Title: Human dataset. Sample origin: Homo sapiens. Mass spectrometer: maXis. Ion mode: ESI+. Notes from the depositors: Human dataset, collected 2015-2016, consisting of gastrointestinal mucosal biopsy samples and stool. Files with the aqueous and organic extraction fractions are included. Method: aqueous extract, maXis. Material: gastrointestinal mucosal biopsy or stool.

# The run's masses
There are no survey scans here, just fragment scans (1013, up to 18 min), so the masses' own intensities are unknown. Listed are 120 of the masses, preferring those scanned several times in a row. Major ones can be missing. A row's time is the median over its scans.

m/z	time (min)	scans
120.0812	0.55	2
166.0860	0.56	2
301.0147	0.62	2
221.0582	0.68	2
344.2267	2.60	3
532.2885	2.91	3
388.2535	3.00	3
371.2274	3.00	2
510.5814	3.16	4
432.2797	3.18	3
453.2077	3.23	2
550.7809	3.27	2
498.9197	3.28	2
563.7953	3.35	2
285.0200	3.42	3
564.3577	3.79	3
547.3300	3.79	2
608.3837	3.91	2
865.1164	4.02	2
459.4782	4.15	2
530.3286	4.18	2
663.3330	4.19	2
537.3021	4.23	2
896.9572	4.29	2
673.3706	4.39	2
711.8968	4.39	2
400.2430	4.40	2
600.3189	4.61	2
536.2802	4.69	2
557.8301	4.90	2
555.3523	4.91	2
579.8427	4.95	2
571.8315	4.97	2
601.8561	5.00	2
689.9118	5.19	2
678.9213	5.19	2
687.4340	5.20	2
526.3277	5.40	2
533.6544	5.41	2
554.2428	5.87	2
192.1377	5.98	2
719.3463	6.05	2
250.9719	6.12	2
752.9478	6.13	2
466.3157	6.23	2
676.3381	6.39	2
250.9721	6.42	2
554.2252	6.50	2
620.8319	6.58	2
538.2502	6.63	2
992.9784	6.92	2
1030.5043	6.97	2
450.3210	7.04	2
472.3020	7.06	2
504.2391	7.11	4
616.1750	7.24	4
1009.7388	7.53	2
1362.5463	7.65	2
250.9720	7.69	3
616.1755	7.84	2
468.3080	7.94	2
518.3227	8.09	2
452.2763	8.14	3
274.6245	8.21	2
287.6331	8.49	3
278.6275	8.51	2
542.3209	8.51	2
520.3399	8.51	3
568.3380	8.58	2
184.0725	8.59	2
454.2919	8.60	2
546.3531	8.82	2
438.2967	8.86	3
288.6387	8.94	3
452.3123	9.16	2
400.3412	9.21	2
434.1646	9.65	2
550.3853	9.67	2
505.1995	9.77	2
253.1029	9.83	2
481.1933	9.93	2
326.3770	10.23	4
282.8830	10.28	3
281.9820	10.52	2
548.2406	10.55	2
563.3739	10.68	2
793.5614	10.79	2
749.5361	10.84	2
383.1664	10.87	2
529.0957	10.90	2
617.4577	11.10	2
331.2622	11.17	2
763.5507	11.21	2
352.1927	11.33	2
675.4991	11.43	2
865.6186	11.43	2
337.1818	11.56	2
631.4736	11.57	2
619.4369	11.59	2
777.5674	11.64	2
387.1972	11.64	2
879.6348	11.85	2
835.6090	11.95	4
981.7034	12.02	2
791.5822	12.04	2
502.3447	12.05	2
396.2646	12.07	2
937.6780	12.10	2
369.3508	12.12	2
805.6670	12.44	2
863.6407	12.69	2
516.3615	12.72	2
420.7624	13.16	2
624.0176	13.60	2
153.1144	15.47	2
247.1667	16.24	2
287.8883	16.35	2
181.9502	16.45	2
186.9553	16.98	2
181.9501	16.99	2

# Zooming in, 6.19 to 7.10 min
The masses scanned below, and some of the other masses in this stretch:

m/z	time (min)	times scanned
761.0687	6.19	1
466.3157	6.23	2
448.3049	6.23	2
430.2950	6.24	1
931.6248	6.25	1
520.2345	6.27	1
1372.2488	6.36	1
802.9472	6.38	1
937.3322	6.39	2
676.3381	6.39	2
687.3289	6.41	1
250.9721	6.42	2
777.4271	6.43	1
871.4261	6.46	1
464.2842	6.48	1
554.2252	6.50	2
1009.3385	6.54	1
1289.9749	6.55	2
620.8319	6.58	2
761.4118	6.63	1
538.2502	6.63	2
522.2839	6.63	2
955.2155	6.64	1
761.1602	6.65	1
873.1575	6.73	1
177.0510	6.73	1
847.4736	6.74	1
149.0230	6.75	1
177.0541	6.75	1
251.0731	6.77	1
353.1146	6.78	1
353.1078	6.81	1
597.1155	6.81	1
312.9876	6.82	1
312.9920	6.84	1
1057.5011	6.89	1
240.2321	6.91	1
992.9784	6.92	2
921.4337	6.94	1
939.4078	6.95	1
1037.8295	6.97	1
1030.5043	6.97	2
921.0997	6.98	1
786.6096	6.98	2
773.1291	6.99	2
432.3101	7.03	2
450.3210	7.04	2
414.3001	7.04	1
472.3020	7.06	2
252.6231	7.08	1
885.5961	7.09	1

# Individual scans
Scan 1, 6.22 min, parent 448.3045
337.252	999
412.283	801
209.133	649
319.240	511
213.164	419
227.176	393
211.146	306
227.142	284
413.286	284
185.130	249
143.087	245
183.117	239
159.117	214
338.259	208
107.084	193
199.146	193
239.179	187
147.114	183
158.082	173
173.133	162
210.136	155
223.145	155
Composition C26H42NO5+; not identified further. Estimated probability 1.00. Likely class: Steroids and steroid derivatives.
Annotated peaks: 158.082 = C7H12NO3+ | 159.117 = C12H15+ | 173.133 = C13H17+ | 183.117 = C14H15+ | 199.146 = C15H19+ | 209.133 = C16H17+ | 211.146 = C16H19+ | 213.164 = C16H21+ | 227.142 = C16H19O+ | 239.179 = C18H23+ | 319.240 = C24H31+ | 337.252 = C24H33O+ | 338.259 = C24H34O+• | 412.283 = C26H38NO3+

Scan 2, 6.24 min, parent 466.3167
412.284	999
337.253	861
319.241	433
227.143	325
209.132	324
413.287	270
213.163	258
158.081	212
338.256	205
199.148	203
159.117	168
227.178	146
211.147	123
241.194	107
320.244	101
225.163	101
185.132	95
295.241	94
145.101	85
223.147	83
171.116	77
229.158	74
[M+H]+ of glycocholic acid (C26H43NO6); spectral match. CC(CCC(=O)NCC(=O)O)C1CCC2C3C(O)CC4CC(O)CCC4(C)C3CC(O)C12C.
Annotated peaks: 145.101 = C11H13+ | 158.081 = C7H12NO3+ from *C(C)CCC(=O)NCC(=O)O | 159.117 = C12H15+ | 171.116 = C13H15+ | 185.132 = C14H17+ | 199.148 = C15H19+ | 209.132 = C16H17+ | 211.147 = C16H19+ | 213.163 = C16H21+ | 223.147 = C17H19+ | 225.163 = C17H21+ | 227.143 = C16H19O+ | 227.178 = C17H23+ | 229.158 = C16H21O+ | 241.194 = C18H25+ | 319.241 = C24H31+ | 337.253 = C24H33O+ | 412.284 = C26H38NO3+

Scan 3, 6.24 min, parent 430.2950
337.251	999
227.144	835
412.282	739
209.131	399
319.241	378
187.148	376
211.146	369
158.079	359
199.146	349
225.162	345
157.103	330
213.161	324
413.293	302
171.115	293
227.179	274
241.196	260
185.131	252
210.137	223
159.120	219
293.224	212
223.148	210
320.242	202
Comes out with scan 2, and together they fit one molecule, C26H43NO6, as [M+H]+ there and [M+H-2H2O]+ here. So this ion is probably C26H40NO4+.
Annotated peaks: 171.115 = C13H15+ | 185.131 = C14H17+ | 187.148 = C14H19+ | 199.146 = C15H19+ | 209.131 = C16H17+ | 211.146 = C16H19+ | 223.148 = C17H19+ | 225.162 = C17H21+ | 227.144 = C16H19O+ | 227.179 = C17H23+ | 241.196 = C18H25+ | 293.224 = C22H29+ | 319.241 = C24H31+ | 337.251 = C24H33O+ | 412.282 = C26H38NO3+ | 413.293 = C26H39NO3+•

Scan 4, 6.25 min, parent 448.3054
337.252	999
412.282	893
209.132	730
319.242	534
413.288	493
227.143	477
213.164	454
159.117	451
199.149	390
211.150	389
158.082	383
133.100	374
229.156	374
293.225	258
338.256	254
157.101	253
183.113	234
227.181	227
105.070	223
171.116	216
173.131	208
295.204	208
Comes out with scan 2, and together they fit one molecule, C26H43NO6, as [M+H]+ there and [M+H-H2O]+ here. That would make the ion C26H42NO5+.
Annotated peaks: 105.070 = C8H9+ | 133.100 = C10H13+ | 157.101 = C12H13+ | 158.082 = C7H12NO3+ | 159.117 = C12H15+ | 171.116 = C13H15+ | 173.131 = C13H17+ | 199.149 = C15H19+ | 209.132 = C16H17+ | 213.164 = C16H21+ | 227.143 = C16H19O+ | 227.181 = C17H23+ | 319.242 = C24H31+ | 337.252 = C24H33O+ | 412.282 = C26H38NO3+

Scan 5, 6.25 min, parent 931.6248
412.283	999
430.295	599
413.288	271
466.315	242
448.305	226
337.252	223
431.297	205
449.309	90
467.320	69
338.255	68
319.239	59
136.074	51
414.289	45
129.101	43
Elutes with scan 2, and the two masses fit one molecule, C26H43NO6, as [M+H]+ there and [2M+H]+ here. That would make the ion C52H87N2O12+.
Annotated peaks: 129.101 = C6H13N2O+ | 136.074 = C8H10NO+ | 337.252 = C24H33O+ | 412.283 = C26H38NO3+ | 430.295 = C26H40NO4+ | 448.305 = C26H42NO5+ | 466.315 = C26H44NO6+

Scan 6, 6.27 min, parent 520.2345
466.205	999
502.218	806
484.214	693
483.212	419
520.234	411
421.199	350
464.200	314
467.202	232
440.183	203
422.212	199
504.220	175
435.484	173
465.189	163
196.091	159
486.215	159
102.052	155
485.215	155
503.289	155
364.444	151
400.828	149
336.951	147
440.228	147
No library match. No formula scored well. Neutral losses: 2 H2O to 484.214, 3 H2O to 466.205.

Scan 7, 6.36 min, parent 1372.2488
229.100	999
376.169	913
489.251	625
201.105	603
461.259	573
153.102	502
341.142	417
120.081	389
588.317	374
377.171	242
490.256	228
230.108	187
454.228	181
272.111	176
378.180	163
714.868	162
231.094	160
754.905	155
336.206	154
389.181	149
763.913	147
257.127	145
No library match. No formula scored well. Low-mass fragments fit 153.102 C8H13N2O+, 120.081 C8H10N+.

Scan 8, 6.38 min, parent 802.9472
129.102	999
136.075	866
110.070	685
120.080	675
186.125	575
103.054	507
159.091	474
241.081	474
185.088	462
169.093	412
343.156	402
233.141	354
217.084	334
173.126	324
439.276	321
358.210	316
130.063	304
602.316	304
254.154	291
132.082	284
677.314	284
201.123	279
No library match. No formula scored well. Low-mass fragments fit 132.082 C9H10N+, 120.080 C8H10N+, 103.054 C8H7+.

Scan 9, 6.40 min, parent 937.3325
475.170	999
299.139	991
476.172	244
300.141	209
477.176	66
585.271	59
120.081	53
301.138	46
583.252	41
[M+H]+ of C45H52N4O18; a weak lead is Bilirubin diglucuronide, C=CC1=C(C)C(=Cc2[nH]c(Cc3[nH]c(C=C4NC(=O)C(C)=C4C=C)c(C)c3CCC(=O)OC3OC(C(=O)O)C(O)C(O)C3O)c(CCC(=O)OC3OC(C(=O)O)C(O)C(O)C3O)c2C)NC1=O or something close to it. Estimated probability 0.52.
Candidates for C45H52N4O18 [M+H]+, with the chance of each: Bilirubin diglucuronide, C=CC1=C(C)C(=Cc2[nH]c(Cc3[nH]c(C=C4NC(=O)C(C)=C4C=C)c(C)c3CCC(=O)OC3OC(C(=O)O)C(O)C(O)C3O)c(CCC(=O)OC3OC(C(=O)O)C(O)C(O)C3O)c2C)NC1=O: 30% | C=CC1=C(C)C(OC(=O)C2OC(O)C(O)C(O)C2O)=NC1=Cc1[nH]c(Cc2[nH]c(C=C3N=C(OC(=O)C4OC(O)C(O)C(O)C4O)C(C=C)=C3C)c(C)c2CCC(=O)O)c(CCC(=O)O)c1C: 4% | something else: 66%
Annotated peaks: 120.081 = C8H10N+ | 299.139 = C17H19N2O3+ | 301.138 = C13H21N2O6+

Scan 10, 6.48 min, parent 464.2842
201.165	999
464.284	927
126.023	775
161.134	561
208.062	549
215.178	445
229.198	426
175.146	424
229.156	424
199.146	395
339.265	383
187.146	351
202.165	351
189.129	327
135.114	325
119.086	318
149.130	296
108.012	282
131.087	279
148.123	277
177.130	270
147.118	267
Best ion formula, uncertain: C26H42NO4S+.

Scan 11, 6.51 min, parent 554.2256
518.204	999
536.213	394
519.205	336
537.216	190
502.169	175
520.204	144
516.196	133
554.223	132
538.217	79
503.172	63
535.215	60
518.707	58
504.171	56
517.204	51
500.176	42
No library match. No formula scored well. Neutral losses: H2O to 536.213, 2 H2O to 518.204.

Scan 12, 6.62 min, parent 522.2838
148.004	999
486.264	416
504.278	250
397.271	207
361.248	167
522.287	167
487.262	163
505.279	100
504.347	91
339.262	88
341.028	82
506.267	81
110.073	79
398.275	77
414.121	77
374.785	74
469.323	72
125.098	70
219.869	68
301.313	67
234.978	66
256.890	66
Composition C26H45NNaO6S+; not identified further. Estimated probability 0.99.
Candidates for C26H45NO6S [M+Na]+, with the chance of each: Taurodeoxycholic acid, CC(CCC(=O)NCCS(=O)(=O)O)C1CCC2C3CCC4CC(O)CCC4(C)C3CC(O)C12C: 12% | Taurochenodeoxycholic acid, CC(CCC(=O)NCCS(=O)(=O)O)C1CCC2C3C(O)CC4CC(O)CCC4(C)C3CCC12C: 3% | something else: 85%

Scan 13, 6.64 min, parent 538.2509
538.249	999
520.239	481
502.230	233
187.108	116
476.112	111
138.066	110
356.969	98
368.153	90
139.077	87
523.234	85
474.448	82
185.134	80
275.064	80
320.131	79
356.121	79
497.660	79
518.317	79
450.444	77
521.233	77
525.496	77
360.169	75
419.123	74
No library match. Formula candidates: C27H35F3N3O5+ 0.11. Neutral losses: H2O to 520.239, 2 H2O to 502.230.

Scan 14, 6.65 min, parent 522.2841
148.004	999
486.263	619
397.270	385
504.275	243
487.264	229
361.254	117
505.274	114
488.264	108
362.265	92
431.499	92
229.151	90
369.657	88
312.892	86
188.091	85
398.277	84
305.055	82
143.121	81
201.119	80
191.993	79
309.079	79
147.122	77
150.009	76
[M+Na]+ of C26H45NO6S; a weak lead is Taurodeoxycholic acid, CC(CCC(=O)NCCS(=O)(=O)O)C1CCC2C3CCC4CC(O)CCC4(C)C3CC(O)C12C or something close to it. Estimated probability 0.58.
Candidates for C26H45NO6S [M+Na]+, with the chance of each: Taurodeoxycholic acid, CC(CCC(=O)NCCS(=O)(=O)O)C1CCC2C3CCC4CC(O)CCC4(C)C3CC(O)C12C: 26% | something else: 74%
Annotated peaks: 188.091 = C8H14NO4+ | 397.270 = C24H38NaO3+ | 504.275 = C26H43NNaO5S+

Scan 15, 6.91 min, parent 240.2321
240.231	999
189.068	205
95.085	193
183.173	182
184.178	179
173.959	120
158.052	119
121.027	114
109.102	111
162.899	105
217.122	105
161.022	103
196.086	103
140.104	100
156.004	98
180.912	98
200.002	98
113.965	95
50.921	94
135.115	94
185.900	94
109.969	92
Best ion formula, uncertain: C15H30NO+.

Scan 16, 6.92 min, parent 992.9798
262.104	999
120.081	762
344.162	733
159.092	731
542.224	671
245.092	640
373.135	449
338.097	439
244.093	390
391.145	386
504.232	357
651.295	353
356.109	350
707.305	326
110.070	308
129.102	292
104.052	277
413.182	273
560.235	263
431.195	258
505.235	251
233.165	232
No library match. No formula scored well. Low-mass fragments fit 120.081 C8H10N+.

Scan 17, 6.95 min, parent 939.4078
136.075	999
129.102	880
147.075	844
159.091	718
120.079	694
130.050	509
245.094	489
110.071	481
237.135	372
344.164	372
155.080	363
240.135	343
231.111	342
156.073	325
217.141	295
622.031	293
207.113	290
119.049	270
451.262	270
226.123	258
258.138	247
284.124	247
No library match. No formula scored well. Low-mass fragments fit 147.075 C5H11N2O3+.

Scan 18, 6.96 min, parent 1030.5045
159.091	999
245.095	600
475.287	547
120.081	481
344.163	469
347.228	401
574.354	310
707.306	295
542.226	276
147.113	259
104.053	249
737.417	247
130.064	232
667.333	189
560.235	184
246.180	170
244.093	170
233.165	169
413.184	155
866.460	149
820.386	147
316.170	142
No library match. No formula scored well. Low-mass fragments fit 130.064 C9H8N+, 120.081 C8H10N+.

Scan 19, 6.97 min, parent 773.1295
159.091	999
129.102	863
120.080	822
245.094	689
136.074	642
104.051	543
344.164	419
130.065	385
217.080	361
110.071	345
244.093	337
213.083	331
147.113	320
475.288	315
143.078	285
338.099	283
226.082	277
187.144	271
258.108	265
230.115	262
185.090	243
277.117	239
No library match. No formula scored well. Low-mass fragments fit 130.065 C9H8N+, 120.080 C8H10N+.

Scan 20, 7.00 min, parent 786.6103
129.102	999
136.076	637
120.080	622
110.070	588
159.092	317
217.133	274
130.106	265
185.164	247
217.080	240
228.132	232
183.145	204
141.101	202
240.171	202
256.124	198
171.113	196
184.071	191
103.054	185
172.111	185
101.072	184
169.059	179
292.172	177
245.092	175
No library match. No formula scored well. Low-mass fragments fit 120.080 C8H10N+, 103.054 C8H7+, 101.072 C4H9N2O+.

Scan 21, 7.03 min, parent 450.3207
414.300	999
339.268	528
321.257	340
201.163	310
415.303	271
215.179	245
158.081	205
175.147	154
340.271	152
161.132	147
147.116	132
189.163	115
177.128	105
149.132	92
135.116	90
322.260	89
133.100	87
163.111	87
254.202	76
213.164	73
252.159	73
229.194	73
Composition C26H44NO5+; not identified further. Possibly formed in the source. Estimated probability 1.00.
Annotated peaks: 133.100 = C10H13+ | 135.116 = C10H15+ | 147.116 = C11H15+ | 149.132 = C11H17+ | 158.081 = C7H12NO3+ | 161.132 = C12H17+ | 163.111 = C11H15O+ | 175.147 = C13H19+ | 177.128 = C12H17O+ | 189.163 = C14H21+ | 201.163 = C15H21+ | 213.164 = C16H21+ | 215.179 = C16H23+ | 229.194 = C17H25+ | 252.159 = C14H22NO3+ | 321.257 = C24H33+ | 339.268 = C24H35O+ | 414.300 = C26H40NO3+

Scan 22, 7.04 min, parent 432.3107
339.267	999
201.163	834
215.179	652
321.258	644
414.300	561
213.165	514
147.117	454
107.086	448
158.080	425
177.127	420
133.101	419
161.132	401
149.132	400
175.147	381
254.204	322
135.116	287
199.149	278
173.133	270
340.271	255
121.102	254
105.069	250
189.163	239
Composition C26H42NO4+; not identified further. Estimated probability 1.00. Likely class: Steroids and steroid derivatives. Possibly formed in the source.
Annotated peaks: 105.069 = C8H9+ | 107.086 = C8H11+ | 121.102 = C9H13+ | 133.101 = C10H13+ | 135.116 = C10H15+ | 147.117 = C11H15+ | 149.132 = C11H17+ | 158.080 = C7H12NO3+ | 161.132 = C12H17+ | 173.133 = C13H17+ | 175.147 = C13H19+ | 177.127 = C12H17O+ | 189.163 = C14H21+ | 199.149 = C15H19+ | 201.163 = C15H21+ | 213.165 = C16H21+ | 215.179 = C16H23+ | 321.258 = C24H33+ | 339.267 = C24H35O+ | 414.300 = C26H40NO3+

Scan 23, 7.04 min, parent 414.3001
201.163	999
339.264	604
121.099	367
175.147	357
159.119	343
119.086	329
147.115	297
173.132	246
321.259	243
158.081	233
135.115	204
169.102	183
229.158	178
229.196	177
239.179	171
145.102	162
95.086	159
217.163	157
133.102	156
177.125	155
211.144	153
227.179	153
Composition C26H40NO3+; not identified further. Estimated probability 1.00. Likely class: Steroids and steroid derivatives. Possibly formed in the source.
Annotated peaks: 95.086 = C7H11+ | 119.086 = C9H11+ | 133.102 = C10H13+ | 145.102 = C11H13+ | 158.081 = C7H12NO3+ | 169.102 = C13H13+ | 173.132 = C13H17+ | 175.147 = C13H19+ | 201.163 = C15H21+ | 227.179 = C17H23+ | 229.158 = C16H21O+ | 229.196 = C17H25+ | 239.179 = C18H23+ | 321.259 = C24H33+

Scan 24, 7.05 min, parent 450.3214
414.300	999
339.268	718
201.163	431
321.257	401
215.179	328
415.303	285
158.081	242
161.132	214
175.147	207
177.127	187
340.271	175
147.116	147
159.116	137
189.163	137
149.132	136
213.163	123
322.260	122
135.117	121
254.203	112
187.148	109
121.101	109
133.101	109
Composition C26H44NO5+; not identified further. Estimated probability 1.00. Likely class: Steroids and steroid derivatives. Possibly formed in the source.
Annotated peaks: 121.101 = C9H13+ | 133.101 = C10H13+ | 135.117 = C10H15+ | 147.116 = C11H15+ | 149.132 = C11H17+ | 158.081 = C7H12NO3+ | 159.116 = C12H15+ | 161.132 = C12H17+ | 175.147 = C13H19+ | 177.127 = C12H17O+ | 187.148 = C14H19+ | 189.163 = C14H21+ | 201.163 = C15H21+ | 213.163 = C16H21+ | 215.179 = C16H23+ | 254.203 = C19H26+• | 321.257 = C24H33+ | 339.268 = C24H35O+ | 414.300 = C26H40NO3+

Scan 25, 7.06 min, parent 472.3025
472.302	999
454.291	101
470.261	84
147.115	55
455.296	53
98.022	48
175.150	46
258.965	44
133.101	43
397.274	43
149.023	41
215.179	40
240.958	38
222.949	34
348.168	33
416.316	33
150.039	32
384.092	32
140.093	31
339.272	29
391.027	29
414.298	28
[M+Na]+ of C26H43NO5; a weak lead is glycodeoxycholic acid, CC(CCC(=O)NCC(=O)O)C1CCC2C3CCC4CC(O)CCC4(C)C3CC(O)C12C or something close to it. Estimated probability 0.58.
Candidates for C26H43NO5 [M+Na]+, with the chance of each: glycodeoxycholic acid, CC(CCC(=O)NCC(=O)O)C1CCC2C3CCC4CC(O)CCC4(C)C3CC(O)C12C: 10% | Glycohyodeoxycholic acid, CC(CCC(=O)NCC(=O)O)C1CCC2C3CC(O)C4CC(O)CCC4(C)C3CCC12C: 7% | CC(CCC(=O)O)C1CCC2C3CCC4CC(OC(=O)CN)CCC4(C)C3CC(O)C12C: 6% | CC(CCC(=O)O)C1CCC2C3C(O)CC4CC(OC(=O)CN)CCC4(C)C3CCC12C: 4% | something else: 73%
Annotated peaks: 133.101 = C10H13+ | 149.023 = C8H5O3+ | 150.039 = C4H8NO5+ | 215.179 = C16H23+ | 397.274 = C26H37O3+ | 454.291 = C26H41NNaO4+ | 455.296 = C26H42NNaO4+• | 472.302 = precursor

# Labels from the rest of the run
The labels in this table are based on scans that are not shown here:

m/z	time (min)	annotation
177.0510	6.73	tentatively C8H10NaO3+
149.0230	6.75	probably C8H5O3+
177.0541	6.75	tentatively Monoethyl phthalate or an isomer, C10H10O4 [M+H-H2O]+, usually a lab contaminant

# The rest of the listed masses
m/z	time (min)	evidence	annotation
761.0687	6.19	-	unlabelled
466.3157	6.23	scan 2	putatively glycocholic acid, C26H43NO6 [M+H]+
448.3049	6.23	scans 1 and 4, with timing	probably [M+H-H2O]+ of the molecule that gives 466.3157 (putatively glycocholic acid)
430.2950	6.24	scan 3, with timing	probably [M+H-2H2O]+ of the molecule that gives 466.3157 (putatively glycocholic acid)
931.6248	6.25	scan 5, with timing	probably [2M+H]+ of the molecule that gives 466.3157 (putatively glycocholic acid)
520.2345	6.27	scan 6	unlabelled
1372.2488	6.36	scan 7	unlabelled
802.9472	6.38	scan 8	unlabelled
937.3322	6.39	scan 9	tentatively Bilirubin diglucuronide or an isomer, C45H52N4O18 [M+H]+
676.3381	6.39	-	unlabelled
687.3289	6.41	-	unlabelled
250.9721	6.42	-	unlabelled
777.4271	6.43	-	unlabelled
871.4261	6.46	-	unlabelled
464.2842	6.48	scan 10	tentatively C26H42NO4S+
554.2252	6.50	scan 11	unlabelled
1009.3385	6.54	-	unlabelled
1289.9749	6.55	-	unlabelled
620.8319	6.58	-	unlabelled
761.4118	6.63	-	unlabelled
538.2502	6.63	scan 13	unlabelled
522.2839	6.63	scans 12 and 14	tentatively Taurodeoxycholic acid or an isomer, C26H45NO6S [M+Na]+
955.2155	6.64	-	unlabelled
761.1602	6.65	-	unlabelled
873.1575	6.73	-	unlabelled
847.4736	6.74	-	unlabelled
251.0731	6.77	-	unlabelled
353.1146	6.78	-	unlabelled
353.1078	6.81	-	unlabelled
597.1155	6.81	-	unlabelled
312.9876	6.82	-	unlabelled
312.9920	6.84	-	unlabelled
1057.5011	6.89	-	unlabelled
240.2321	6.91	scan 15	tentatively C15H30NO+
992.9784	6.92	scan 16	unlabelled
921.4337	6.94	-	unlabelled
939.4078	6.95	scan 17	unlabelled
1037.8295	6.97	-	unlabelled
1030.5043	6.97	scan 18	unlabelled
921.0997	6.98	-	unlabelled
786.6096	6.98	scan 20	unlabelled
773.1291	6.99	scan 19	unlabelled
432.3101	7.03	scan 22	C26H42NO4+
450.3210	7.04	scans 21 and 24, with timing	probably [M+H]+ of the molecule that gives 472.3020 (tentatively glycodeoxycholic acid or an isomer)
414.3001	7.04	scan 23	C26H40NO3+
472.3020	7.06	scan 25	tentatively glycodeoxycholic acid or an isomer, C26H43NO5 [M+Na]+
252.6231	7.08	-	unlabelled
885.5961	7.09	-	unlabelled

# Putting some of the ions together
- At 6.23 min, 4 masses probably come from one molecule, putatively glycocholic acid (C26H43NO6): 466.3157 [M+H]+, 448.3049 [M+H-H2O]+, 430.2950 [M+H-2H2O]+ and 931.6248 [2M+H]+.
- At 7.06 min, 2 masses probably come from one molecule, tentatively glycodeoxycholic acid or an isomer (C26H43NO5): 472.3020 [M+Na]+ and 450.3210 [M+H]+.